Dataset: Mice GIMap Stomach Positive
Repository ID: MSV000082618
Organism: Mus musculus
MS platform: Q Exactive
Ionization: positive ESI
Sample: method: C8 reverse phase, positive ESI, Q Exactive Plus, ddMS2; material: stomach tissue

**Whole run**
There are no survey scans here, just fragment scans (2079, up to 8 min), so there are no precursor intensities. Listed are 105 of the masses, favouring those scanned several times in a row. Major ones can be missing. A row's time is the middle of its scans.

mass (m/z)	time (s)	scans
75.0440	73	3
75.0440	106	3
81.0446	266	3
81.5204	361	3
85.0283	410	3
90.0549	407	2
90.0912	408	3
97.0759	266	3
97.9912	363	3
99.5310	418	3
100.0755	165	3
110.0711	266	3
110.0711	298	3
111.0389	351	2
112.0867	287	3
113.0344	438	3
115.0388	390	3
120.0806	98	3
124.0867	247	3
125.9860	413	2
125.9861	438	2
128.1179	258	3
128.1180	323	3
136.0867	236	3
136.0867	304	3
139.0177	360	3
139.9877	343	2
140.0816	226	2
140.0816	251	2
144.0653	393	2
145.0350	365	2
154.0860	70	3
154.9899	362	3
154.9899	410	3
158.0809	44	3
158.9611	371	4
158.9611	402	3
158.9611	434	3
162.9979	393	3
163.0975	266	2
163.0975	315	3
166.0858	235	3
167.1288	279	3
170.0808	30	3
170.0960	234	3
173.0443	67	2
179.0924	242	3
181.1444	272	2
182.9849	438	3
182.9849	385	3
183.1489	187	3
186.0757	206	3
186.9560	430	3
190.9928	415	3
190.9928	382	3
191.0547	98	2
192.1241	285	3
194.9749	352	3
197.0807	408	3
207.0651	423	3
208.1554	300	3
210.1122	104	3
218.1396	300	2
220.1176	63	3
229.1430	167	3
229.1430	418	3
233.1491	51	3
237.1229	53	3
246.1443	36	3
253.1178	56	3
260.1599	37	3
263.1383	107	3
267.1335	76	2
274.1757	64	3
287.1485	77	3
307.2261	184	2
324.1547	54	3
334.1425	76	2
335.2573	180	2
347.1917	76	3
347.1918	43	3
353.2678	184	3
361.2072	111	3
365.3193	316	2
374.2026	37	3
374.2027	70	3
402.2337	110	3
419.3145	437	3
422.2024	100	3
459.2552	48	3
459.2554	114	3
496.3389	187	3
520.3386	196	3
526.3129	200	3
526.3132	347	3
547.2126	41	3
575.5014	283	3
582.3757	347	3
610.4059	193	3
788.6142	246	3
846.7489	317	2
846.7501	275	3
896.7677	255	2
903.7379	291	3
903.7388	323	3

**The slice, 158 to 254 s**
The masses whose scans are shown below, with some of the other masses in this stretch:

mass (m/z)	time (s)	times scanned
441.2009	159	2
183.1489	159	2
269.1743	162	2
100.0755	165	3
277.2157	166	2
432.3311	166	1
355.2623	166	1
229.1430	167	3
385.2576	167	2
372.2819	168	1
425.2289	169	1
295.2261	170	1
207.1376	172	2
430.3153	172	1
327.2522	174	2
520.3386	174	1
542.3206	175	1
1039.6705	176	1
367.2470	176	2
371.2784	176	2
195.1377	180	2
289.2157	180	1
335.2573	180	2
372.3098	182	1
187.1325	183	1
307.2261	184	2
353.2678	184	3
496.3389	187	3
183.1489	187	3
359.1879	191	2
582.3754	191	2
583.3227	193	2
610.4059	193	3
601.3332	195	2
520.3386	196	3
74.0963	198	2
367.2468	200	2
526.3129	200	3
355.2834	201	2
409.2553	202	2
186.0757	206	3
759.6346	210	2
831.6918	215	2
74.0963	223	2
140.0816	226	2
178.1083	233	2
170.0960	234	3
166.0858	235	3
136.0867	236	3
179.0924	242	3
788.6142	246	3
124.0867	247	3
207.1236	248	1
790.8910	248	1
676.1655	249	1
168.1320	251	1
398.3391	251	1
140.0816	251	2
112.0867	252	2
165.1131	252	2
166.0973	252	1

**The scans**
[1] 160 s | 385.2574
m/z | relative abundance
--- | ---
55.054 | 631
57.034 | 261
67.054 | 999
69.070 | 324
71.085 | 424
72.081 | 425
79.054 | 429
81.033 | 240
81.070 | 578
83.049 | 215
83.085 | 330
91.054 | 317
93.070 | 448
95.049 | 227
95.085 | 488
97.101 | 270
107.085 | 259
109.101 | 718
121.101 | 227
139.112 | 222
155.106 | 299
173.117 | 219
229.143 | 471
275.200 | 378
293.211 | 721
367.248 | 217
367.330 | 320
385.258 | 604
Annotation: A weak lead: MG 18:3;O2, C21H36O6, [M+H]+.
Peak formulas, by exact mass:
- 385.258: C21H37O6+ (precursor)
- 367.248: C21H35O5+ (H2O lost)
- 293.211: C18H29O3+ (C3H8O3 lost)
- 275.200: C18H27O2+
- 229.143: C12H21O4+ (C9H16O2 lost)
- 173.117: C9H17O3+
- 155.106: C9H15O2+
- 139.112: C9H15O+
- 121.101: C9H13+
- 109.101: C8H13+
- 107.085: C8H11+
- 97.101: C7H13+
- 95.085: C7H11+
- 95.049: C6H7O+
- 93.070: C7H9+
- 91.054: C7H7+
- 83.085: C6H11+
- 83.049: C5H7O+
- 81.070: C6H9+
- 81.033: C5H5O+
- 79.054: C6H7+
- 71.085: C5H11+
- 69.070: C5H9+
- 67.054: C5H7+
- 57.034: C3H5O+
- 55.054: C4H7+

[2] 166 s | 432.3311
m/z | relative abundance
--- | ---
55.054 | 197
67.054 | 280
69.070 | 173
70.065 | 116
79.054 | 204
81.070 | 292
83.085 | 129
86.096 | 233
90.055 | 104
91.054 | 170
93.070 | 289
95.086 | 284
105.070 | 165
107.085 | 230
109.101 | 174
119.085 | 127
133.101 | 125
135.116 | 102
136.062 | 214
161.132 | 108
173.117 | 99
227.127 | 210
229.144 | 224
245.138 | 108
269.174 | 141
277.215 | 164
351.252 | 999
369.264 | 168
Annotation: Tentative composition C23H46NO6+. This ion alone may not settle the call.
Peak formulas, by exact mass:
- 369.264: C21H37O5+
- 351.252: C21H35O4+
- 245.138: C12H21O5+ (C11H25NO lost)
- 229.144: C12H21O4+
- 227.127: C12H19O4+
- 173.117: C9H17O3+
- 161.132: C12H17+
- 135.116: C10H15+
- 133.101: C10H13+
- 119.085: C9H11+
- 109.101: C8H13+
- 107.085: C8H11+
- 105.070: C8H9+
- 95.086: C7H11+
- 93.070: C7H9+
- 91.054: C7H7+
- 90.055: C3H8NO2+
- 86.096: C5H12N+
- 83.085: C6H11+
- 81.070: C6H9+
- 79.054: C6H7+
- 70.065: C4H8N+
- 69.070: C5H9+
- 67.054: C5H7+
- 55.054: C4H7+

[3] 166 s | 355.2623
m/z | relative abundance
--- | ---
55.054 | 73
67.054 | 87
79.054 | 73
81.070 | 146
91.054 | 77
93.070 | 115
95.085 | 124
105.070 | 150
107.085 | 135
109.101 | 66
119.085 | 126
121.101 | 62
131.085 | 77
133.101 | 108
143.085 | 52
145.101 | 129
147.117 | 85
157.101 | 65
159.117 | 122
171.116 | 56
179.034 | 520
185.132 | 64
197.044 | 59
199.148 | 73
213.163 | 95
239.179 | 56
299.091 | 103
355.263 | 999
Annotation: Ion formula C24H35O2+; adduct and structure open. Class: Steroids and steroid derivatives.
Peak formulas, by exact mass:
- 355.263: C24H35O2+ (precursor)
- 239.179: C18H23+ (C6H12O2 lost)
- 213.163: C16H21+ (C8H14O2 lost)
- 199.148: C15H19+ (C9H16O2 lost)
- 185.132: C14H17+ (C10H18O2 lost)
- 171.116: C13H15+ (C11H20O2 lost)
- 159.117: C12H15+ (C12H20O2 lost)
- 157.101: C12H13+ (C12H22O2 lost)
- 147.117: C11H15+
- 145.101: C11H13+
- 143.085: C11H11+
- 133.101: C10H13+
- 131.085: C10H11+
- 121.101: C9H13+
- 119.085: C9H11+
- 109.101: C8H13+
- 107.085: C8H11+
- 105.070: C8H9+
- 95.085: C7H11+
- 93.070: C7H9+
- 91.054: C7H7+
- 81.070: C6H9+
- 79.054: C6H7+
- 67.054: C5H7+
- 55.054: C4H7+
Structure candidates for C24H38O4 [M+H-2H2O]+, most likely first:
- Apocholic acid, CC(CCC(=O)O)C1CCC2=C3CCC4CC(O)CCC4(C)C3CC(O)C21C 0.33
- CC(CCC(=O)O)C1CCC2C3C(O)CC4CCC=CC4(C)C3CC(O)C12C 0.11
- something else 0.56

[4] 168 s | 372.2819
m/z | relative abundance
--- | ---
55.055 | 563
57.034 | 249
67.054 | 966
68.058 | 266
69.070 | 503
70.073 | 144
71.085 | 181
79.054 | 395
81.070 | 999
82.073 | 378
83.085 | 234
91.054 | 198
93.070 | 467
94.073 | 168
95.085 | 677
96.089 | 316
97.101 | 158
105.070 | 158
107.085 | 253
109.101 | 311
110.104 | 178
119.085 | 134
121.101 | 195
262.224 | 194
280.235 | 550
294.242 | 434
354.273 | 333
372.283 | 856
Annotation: By mass alone: 121.101 C9H13+, 119.085 C9H11+, 109.101 C8H13+, 107.085 C8H11+, 105.070 C8H9+, 97.101 C7H13+, 95.085 C7H11+, 93.070 C7H9+, 91.054 C7H7+, 83.085 C6H11+, 81.070 C6H9+, 79.054 C6H7+, 71.085 C5H11+, 69.070 C5H9+, 67.054 C5H7+, 57.034 C3H5O+, 55.055 C4H7+. Commonly read as 91.054 (benzyl or tropylium), though other structures fit.

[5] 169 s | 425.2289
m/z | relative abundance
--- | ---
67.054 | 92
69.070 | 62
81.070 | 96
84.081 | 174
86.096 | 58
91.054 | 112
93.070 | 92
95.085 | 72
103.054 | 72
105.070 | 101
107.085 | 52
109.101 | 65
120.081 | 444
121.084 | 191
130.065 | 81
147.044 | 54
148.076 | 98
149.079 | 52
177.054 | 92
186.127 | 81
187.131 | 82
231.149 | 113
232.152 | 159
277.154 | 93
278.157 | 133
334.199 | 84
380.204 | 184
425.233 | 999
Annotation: By mass alone: 130.065 C9H8N+, 120.081 C8H10N+, 109.101 C8H13+, 107.085 C8H11+, 105.070 C8H9+, 103.054 C8H7+, 95.085 C7H11+, 93.070 C7H9+, 91.054 C7H7+, 86.096 C5H12N+, 84.081 C5H10N+, 81.070 C6H9+, 69.070 C5H9+, 67.054 C5H7+. Commonly read as 130.065 (indole methylene), 120.081 (phenylalanine immonium), 91.054 (benzyl or tropylium), though other structures fit.

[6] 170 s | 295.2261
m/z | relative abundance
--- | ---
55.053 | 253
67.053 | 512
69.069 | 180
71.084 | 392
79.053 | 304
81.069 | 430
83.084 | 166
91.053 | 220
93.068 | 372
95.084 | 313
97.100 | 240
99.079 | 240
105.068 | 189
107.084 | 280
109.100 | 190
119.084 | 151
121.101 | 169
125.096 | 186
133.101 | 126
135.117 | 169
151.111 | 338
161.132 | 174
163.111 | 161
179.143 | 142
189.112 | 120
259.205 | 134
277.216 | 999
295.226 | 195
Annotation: Ion formula C18H31O3+; adduct and structure open. A better scan would help confirm this.

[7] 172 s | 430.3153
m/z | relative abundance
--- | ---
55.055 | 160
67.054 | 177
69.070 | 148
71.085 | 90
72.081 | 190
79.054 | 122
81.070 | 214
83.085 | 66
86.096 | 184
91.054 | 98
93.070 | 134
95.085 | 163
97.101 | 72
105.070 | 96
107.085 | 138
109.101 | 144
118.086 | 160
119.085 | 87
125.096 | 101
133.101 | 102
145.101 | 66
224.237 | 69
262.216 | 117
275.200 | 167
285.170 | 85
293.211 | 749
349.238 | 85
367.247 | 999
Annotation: Probably CAR 16:1;O2, C23H43NO6, as [M+H]+. A better scan would help confirm this.
Peak formulas, by exact mass:
- 367.247: C21H35O5+
- 349.238: C21H33O4+
- 285.170: C15H25O5+ (C8H19NO lost)
- 224.237: C15H30N+
- 145.101: C11H13+
- 133.101: C10H13+
- 125.096: C8H13O+
- 119.085: C9H11+
- 118.086: C5H12NO2+
- 109.101: C8H13+
- 107.085: C8H11+
- 105.070: C8H9+
- 97.101: C7H13+
- 95.085: C7H11+
- 93.070: C7H9+
- 91.054: C7H7+
- 86.096: C5H12N+
- 83.085: C6H11+
- 81.070: C6H9+
- 79.054: C6H7+
- 72.081: C4H10N+
- 71.085: C5H11+
- 69.070: C5H9+
- 67.054: C5H7+
- 55.055: C4H7+

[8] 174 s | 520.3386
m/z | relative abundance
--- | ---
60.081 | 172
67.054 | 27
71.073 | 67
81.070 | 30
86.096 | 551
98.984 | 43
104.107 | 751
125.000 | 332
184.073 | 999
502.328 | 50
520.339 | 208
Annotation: lysophosphatidylcholine; LPC 18:2; C26H50NO7P; [M+H]+. The chain is known only by its carbons and double bonds.
Peak formulas, by exact mass:
- 520.339: C26H51NO7P+ (precursor)
- 502.328: C26H49NO6P+ (H2O lost)
- 184.073: C5H15NO4P+
- 125.000: C2H6O4P+
- 104.107: C5H14NO+
- 98.984: H4O4P+
- 86.096: C5H12N+
- 60.081: C3H10N+

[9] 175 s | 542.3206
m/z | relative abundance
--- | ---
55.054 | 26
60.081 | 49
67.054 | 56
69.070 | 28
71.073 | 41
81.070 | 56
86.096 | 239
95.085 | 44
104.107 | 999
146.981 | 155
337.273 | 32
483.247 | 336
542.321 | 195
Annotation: Elutes with scan 8, and together they fit one molecule, C26H50NO7P, as [M+H]+ there and [M+Na]+ here. So this ion is probably C26H50NNaO7P+.
Peak formulas, by exact mass:
- 542.321: C26H50NNaO7P+ (precursor)
- 483.247: C23H41NaO7P+ (C3H9N lost)
- 146.981: C2H5NaO4P+
- 104.107: C5H14NO+
- 95.085: C7H11+
- 86.096: C5H12N+
- 81.070: C6H9+
- 67.054: C5H7+
- 60.081: C3H10N+

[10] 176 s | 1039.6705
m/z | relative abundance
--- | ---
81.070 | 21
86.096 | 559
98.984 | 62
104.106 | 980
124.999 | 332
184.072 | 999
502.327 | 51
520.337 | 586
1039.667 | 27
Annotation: Appears at about the same time as scan 8, and together they fit one molecule, C26H50NO7P, as [M+H]+ there and [2M+H]+ here. So this ion is probably C52H101N2O14P2+.
Peak formulas, by exact mass:
- 1039.667: C52H101N2O14P2+ (precursor)
- 502.327: C26H49NO6P+
- 184.072: C5H15NO4P+
- 124.999: C2H6O4P+
- 104.106: C5H14NO+
- 98.984: H4O4P+
- 86.096: C5H12N+

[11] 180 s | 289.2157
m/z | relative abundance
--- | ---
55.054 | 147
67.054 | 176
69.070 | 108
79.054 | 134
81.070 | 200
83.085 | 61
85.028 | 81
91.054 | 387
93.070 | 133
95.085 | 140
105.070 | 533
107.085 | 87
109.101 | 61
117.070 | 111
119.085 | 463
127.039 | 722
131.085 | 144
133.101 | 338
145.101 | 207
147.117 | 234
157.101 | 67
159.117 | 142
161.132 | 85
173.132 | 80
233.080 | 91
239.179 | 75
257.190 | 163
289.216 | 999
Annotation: Ion formula C19H29O2+; adduct and structure open.
Peak formulas, by exact mass:
- 289.216: C19H29O2+ (precursor)
- 257.190: C18H25O+ (CH4O lost)
- 239.179: C18H23+
- 173.132: C13H17+ (C6H12O2 lost)
- 161.132: C12H17+ (C7H12O2 lost)
- 159.117: C12H15+ (C7H14O2 lost)
- 157.101: C12H13+ (C7H16O2 lost)
- 147.117: C11H15+ (C8H14O2 lost)
- 145.101: C11H13+ (C8H16O2 lost)
- 133.101: C10H13+ (C9H16O2 lost)
- 131.085: C10H11+ (C9H18O2 lost)
- 119.085: C9H11+ (C10H18O2 lost)
- 117.070: C9H9+ (C10H20O2 lost)
- 109.101: C8H13+ (C11H16O2 lost)
- 107.085: C8H11+ (C11H18O2 lost)
- 105.070: C8H9+ (C11H20O2 lost)
- 95.085: C7H11+ (C12H18O2 lost)
- 93.070: C7H9+ (C12H20O2 lost)
- 91.054: C7H7+ (C12H22O2 lost)
- 85.028: C4H5O2+
- 83.085: C6H11+
- 81.070: C6H9+
- 79.054: C6H7+
- 69.070: C5H9+
- 67.054: C5H7+
- 55.054: C4H7+

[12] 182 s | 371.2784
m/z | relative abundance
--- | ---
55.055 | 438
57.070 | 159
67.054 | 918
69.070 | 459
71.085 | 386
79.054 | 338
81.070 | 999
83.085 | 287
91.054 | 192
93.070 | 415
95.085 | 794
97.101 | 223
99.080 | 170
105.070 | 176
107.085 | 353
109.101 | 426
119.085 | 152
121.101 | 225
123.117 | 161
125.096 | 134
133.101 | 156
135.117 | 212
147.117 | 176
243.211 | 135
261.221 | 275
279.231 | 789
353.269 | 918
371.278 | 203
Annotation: C21H39O5+; most likely C21H38O5 as [M+H]+. No structure assigned.
Peak formulas, by exact mass:
- 371.278: C21H39O5+ (precursor)
- 353.269: C21H37O4+ (H2O lost)
- 279.231: C18H31O2+ (C3H8O3 lost)
- 261.221: C18H29O+
- 243.211: C18H27+
- 147.117: C11H15+
- 135.117: C10H15+
- 133.101: C10H13+
- 125.096: C8H13O+
- 123.117: C9H15+
- 121.101: C9H13+
- 119.085: C9H11+
- 109.101: C8H13+
- 107.085: C8H11+
- 105.070: C8H9+
- 99.080: C6H11O+
- 97.101: C7H13+
- 95.085: C7H11+
- 93.070: C7H9+
- 91.054: C7H7+
- 83.085: C6H11+
- 81.070: C6H9+
- 79.054: C6H7+
- 71.085: C5H11+
- 69.070: C5H9+
- 67.054: C5H7+
- 57.070: C4H9+
- 55.055: C4H7+

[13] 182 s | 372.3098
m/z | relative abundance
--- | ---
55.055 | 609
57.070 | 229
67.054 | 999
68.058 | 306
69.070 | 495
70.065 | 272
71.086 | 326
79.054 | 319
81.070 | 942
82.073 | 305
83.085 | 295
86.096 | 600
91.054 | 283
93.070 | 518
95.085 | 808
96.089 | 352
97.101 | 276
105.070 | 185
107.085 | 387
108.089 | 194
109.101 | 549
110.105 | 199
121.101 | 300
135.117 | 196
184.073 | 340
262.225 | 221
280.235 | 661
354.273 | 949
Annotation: By mass alone: 135.117 C10H15+, 121.101 C9H13+, 109.101 C8H13+, 107.085 C8H11+, 105.070 C8H9+, 97.101 C7H13+, 95.085 C7H11+, 93.070 C7H9+, 91.054 C7H7+, 86.096 C5H12N+, 83.085 C6H11+, 81.070 C6H9+, 79.054 C6H7+, 71.086 C5H11+, 70.065 C4H8N+, 69.070 C5H9+, 67.054 C5H7+, 57.070 C4H9+, 55.055 C4H7+. Commonly read as 91.054 (benzyl or tropylium), 70.065 (proline immonium), though other structures fit.

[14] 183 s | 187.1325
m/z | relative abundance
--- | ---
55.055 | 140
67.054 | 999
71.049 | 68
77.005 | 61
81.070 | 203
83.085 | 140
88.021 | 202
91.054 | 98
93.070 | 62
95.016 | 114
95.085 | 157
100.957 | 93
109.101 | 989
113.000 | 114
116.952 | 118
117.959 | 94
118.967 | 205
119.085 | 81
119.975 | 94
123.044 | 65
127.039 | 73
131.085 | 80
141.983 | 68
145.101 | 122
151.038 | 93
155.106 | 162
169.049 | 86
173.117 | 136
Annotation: C10H19O3+; most likely C10H18O3 as [M+H]+. No structure assigned.
Peak formulas, by exact mass:
- 173.117: C9H17O3+ (CH2 lost)
- 155.106: C9H15O2+ (CH4O lost)
- 119.085: C9H11+
- 109.101: C8H13+ (C2H6O3 lost)
- 95.085: C7H11+ (C3H8O3 lost)
- 93.070: C7H9+
- 91.054: C7H7+
- 83.085: C6H11+ (C4H8O3 lost)
- 81.070: C6H9+ (C4H10O3 lost)
- 71.049: C4H7O+ (C6H12O2 lost)
- 67.054: C5H7+ (C5H12O3 lost)
- 55.055: C4H7+ (C6H12O3 lost)
Structure candidates for C10H18O3 [M+H]+, most likely first:
- Methyl 9-oxononanoate, COC(=O)CCCCCCCC=O 0.06
- methyl 2-formyloctanoate, CCCCCCC(C=O)C(=O)OC 0.04
- something else 0.90

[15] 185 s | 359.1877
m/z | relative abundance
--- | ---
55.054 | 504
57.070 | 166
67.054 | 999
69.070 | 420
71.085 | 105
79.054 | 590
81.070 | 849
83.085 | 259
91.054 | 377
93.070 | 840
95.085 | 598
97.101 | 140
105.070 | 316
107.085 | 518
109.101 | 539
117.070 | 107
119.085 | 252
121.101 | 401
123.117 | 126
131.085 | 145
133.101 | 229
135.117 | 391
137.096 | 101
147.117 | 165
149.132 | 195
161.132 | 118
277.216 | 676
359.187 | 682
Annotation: Tentative formulas, best first: C18H31O5S+, score 0.44; C21H28ClN2O+, score 0.21. By mass alone: 161.132 C12H17+, 149.132 C11H17+, 147.117 C11H15+, 137.096 C9H13O+, 135.117 C10H15+, 133.101 C10H13+, 131.085 C10H11+, 123.117 C9H15+, 121.101 C9H13+, 119.085 C9H11+, 117.070 C9H9+, 109.101 C8H13+, 107.085 C8H11+, 105.070 C8H9+, 97.101 C7H13+, 95.085 C7H11+, 93.070 C7H9+, 91.054 C7H7+, 83.085 C6H11+, 81.070 C6H9+, 79.054 C6H7+, 71.085 C5H11+, 69.070 C5H9+, 67.054 C5H7+, 57.070 C4H9+, 55.054 C4H7+. Commonly read as 91.054 (benzyl or tropylium), though other structures fit.

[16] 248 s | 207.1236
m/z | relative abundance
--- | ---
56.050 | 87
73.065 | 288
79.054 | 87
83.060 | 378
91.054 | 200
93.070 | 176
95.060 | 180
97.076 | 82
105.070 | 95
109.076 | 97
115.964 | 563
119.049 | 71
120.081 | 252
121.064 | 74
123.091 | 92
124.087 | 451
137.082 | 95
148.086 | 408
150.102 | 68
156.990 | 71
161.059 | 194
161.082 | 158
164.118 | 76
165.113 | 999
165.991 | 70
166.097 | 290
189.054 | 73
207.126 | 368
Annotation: C10H15N4O+; most likely C10H14N4O as [M+H]+. No structure assigned.
Peak formulas, by exact mass:
- 207.126: C10H15N4O+ (precursor)
- 166.097: C8H12N3O+ (C2H3N lost)
- 165.113: C8H13N4+ (C2H2O lost)
- 164.118: C9H14N3+ (HNCO lost)
- 161.082: C8H9N4+ (C2H6O lost)
- 150.102: C8H12N3+ (C2H3NO lost)
- 148.086: C8H10N3+ (C2H5NO lost)
- 137.082: C6H9N4+ (C4H6O lost)
- 124.087: C6H10N3+ (C4H5NO lost)
- 123.091: C7H11N2+ (C3H4N2O lost)
- 121.064: C8H9O+ (C2H6N4 lost)
- 120.081: C8H10N+ (C2H5N3O lost)
- 119.049: C8H7O+ (C2H8N4 lost)
- 109.076: C6H9N2+ (C4H6N2O lost)
- 105.070: C8H9+ (C2H6N4O lost)
- 97.076: C5H9N2+ (C5H6N2O lost)
- 95.060: C5H7N2+ (C5H8N2O lost)
- 93.070: C7H9+ (C3H6N4O lost)
- 91.054: C7H7+ (C3H8N4O lost)
- 83.060: C4H7N2+ (C6H8N2O lost)
- 79.054: C6H7+ (C4H8N4O lost)
- 73.065: C4H9O+ (C6H6N4 lost)
- 56.050: C3H6N+ (C7H9N3O lost)

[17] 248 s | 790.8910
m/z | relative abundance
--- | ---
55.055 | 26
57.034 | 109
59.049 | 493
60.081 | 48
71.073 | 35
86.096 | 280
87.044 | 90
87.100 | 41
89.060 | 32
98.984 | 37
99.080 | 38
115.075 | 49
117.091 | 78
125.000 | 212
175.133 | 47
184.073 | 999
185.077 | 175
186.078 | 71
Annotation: By mass alone: 117.091 C6H13O2+, 87.044 C4H7O2+, 86.096 C5H12N+, 59.049 C3H7O+, 57.034 C3H5O+.

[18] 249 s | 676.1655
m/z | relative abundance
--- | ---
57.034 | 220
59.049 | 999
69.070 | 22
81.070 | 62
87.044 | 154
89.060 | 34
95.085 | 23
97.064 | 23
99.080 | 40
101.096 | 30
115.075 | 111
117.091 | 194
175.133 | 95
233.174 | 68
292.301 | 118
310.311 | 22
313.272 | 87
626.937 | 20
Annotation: Tentative formulas, best first: C34H30NO14+, score 0.50. By mass alone: 117.091 C6H13O2+, 115.075 C6H11O2+, 87.044 C4H7O2+, 81.070 C6H9+, 59.049 C3H7O+, 57.034 C3H5O+.

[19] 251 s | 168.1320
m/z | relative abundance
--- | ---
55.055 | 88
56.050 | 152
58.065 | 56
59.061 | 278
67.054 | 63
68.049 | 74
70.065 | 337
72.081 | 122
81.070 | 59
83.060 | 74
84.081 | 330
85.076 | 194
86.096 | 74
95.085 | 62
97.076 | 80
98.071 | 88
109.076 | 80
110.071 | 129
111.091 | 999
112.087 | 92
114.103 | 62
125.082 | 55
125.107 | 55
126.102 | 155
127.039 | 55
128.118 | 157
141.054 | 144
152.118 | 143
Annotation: Tentative composition C8H15N4+. What was isolated is the M+1 isotope of that ion.

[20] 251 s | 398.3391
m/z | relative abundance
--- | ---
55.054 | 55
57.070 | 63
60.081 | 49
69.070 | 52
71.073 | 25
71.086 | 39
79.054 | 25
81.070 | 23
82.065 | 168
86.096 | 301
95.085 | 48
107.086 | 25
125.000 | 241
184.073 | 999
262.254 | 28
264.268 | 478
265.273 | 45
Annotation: By mass alone: 86.096 C5H12N+, 82.065 C5H8N+, 69.070 C5H9+, 57.070 C4H9+, 55.054 C4H7+.

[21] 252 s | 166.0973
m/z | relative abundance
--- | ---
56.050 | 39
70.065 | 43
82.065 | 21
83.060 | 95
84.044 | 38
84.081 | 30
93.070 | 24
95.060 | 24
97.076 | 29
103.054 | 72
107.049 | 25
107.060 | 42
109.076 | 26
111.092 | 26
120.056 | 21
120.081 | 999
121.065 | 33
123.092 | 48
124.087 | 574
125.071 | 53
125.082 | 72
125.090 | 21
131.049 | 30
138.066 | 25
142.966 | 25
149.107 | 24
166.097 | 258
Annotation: C8H12N3O+; most likely C8H11N3O as [M+H]+. No structure assigned.

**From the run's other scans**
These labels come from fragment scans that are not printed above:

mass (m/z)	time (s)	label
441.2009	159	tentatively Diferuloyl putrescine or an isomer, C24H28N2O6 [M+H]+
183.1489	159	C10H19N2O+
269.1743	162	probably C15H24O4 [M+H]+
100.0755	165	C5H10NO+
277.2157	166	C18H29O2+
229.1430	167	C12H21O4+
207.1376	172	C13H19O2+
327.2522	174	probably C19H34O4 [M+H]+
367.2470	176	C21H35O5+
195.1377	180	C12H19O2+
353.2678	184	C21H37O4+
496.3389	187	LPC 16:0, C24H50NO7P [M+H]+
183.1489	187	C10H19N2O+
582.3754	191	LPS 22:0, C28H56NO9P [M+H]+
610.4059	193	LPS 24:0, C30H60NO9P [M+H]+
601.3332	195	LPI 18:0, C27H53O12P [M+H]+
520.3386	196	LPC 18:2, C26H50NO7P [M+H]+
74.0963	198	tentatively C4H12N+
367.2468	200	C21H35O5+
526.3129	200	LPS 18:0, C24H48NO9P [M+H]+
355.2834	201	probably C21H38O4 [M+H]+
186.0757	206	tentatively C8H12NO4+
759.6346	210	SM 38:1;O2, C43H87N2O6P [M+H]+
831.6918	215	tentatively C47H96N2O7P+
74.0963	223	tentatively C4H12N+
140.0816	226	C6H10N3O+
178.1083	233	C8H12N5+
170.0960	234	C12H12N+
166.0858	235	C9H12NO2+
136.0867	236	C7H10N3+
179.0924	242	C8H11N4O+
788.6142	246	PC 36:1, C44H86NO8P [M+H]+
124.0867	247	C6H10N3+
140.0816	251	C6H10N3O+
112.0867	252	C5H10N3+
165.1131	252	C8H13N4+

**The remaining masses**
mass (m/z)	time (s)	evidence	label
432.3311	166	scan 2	tentatively C23H46NO6+
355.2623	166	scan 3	C24H35O2+
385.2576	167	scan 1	tentatively MG 18:3;O2, C21H36O6 [M+H]+
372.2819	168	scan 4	no label
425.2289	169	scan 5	no label
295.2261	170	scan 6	probably C18H31O3+
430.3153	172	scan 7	likely CAR 16:1;O2, C23H43NO6 [M+H]+
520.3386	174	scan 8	LPC 18:2, C26H50NO7P [M+H]+
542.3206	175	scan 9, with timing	probably [M+Na]+ of the molecule that gives 520.3386 (LPC 18:2)
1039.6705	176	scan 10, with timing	probably [2M+H]+ of the molecule that gives 520.3386 (LPC 18:2)
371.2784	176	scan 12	probably C21H38O5 [M+H]+
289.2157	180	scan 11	C19H29O2+
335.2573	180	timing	probably [M+H-2H2O]+ of the molecule that gives 371.2784 (C21H38O5)
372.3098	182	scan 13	no label
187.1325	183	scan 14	probably C10H18O3 [M+H]+
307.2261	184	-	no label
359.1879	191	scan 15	no label
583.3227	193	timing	probably [M+H-H2O]+ of the molecule that gives 601.3332 (LPI 18:0)
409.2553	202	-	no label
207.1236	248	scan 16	probably C10H14N4O [M+H]+
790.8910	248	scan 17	no label
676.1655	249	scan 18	no label
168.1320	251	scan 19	perhaps an isotope peak of C8H15N4+
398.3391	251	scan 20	no label
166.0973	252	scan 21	probably C8H11N3O [M+H]+

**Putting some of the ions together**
- At 174 s, 3 masses probably come from one molecule, LPC 18:2 (C26H50NO7P): 520.3386 [M+H]+, 542.3206 [M+Na]+ and 1039.6705 [2M+H]+.
- At 176 s, 2 masses probably come from one molecule, C21H38O5: 371.2784 [M+H]+ and 335.2573 [M+H-2H2O]+.
- At 195 s, 2 masses probably come from one molecule, LPI 18:0 (C27H53O12P): 601.3332 [M+H]+ and 583.3227 [M+H-H2O]+.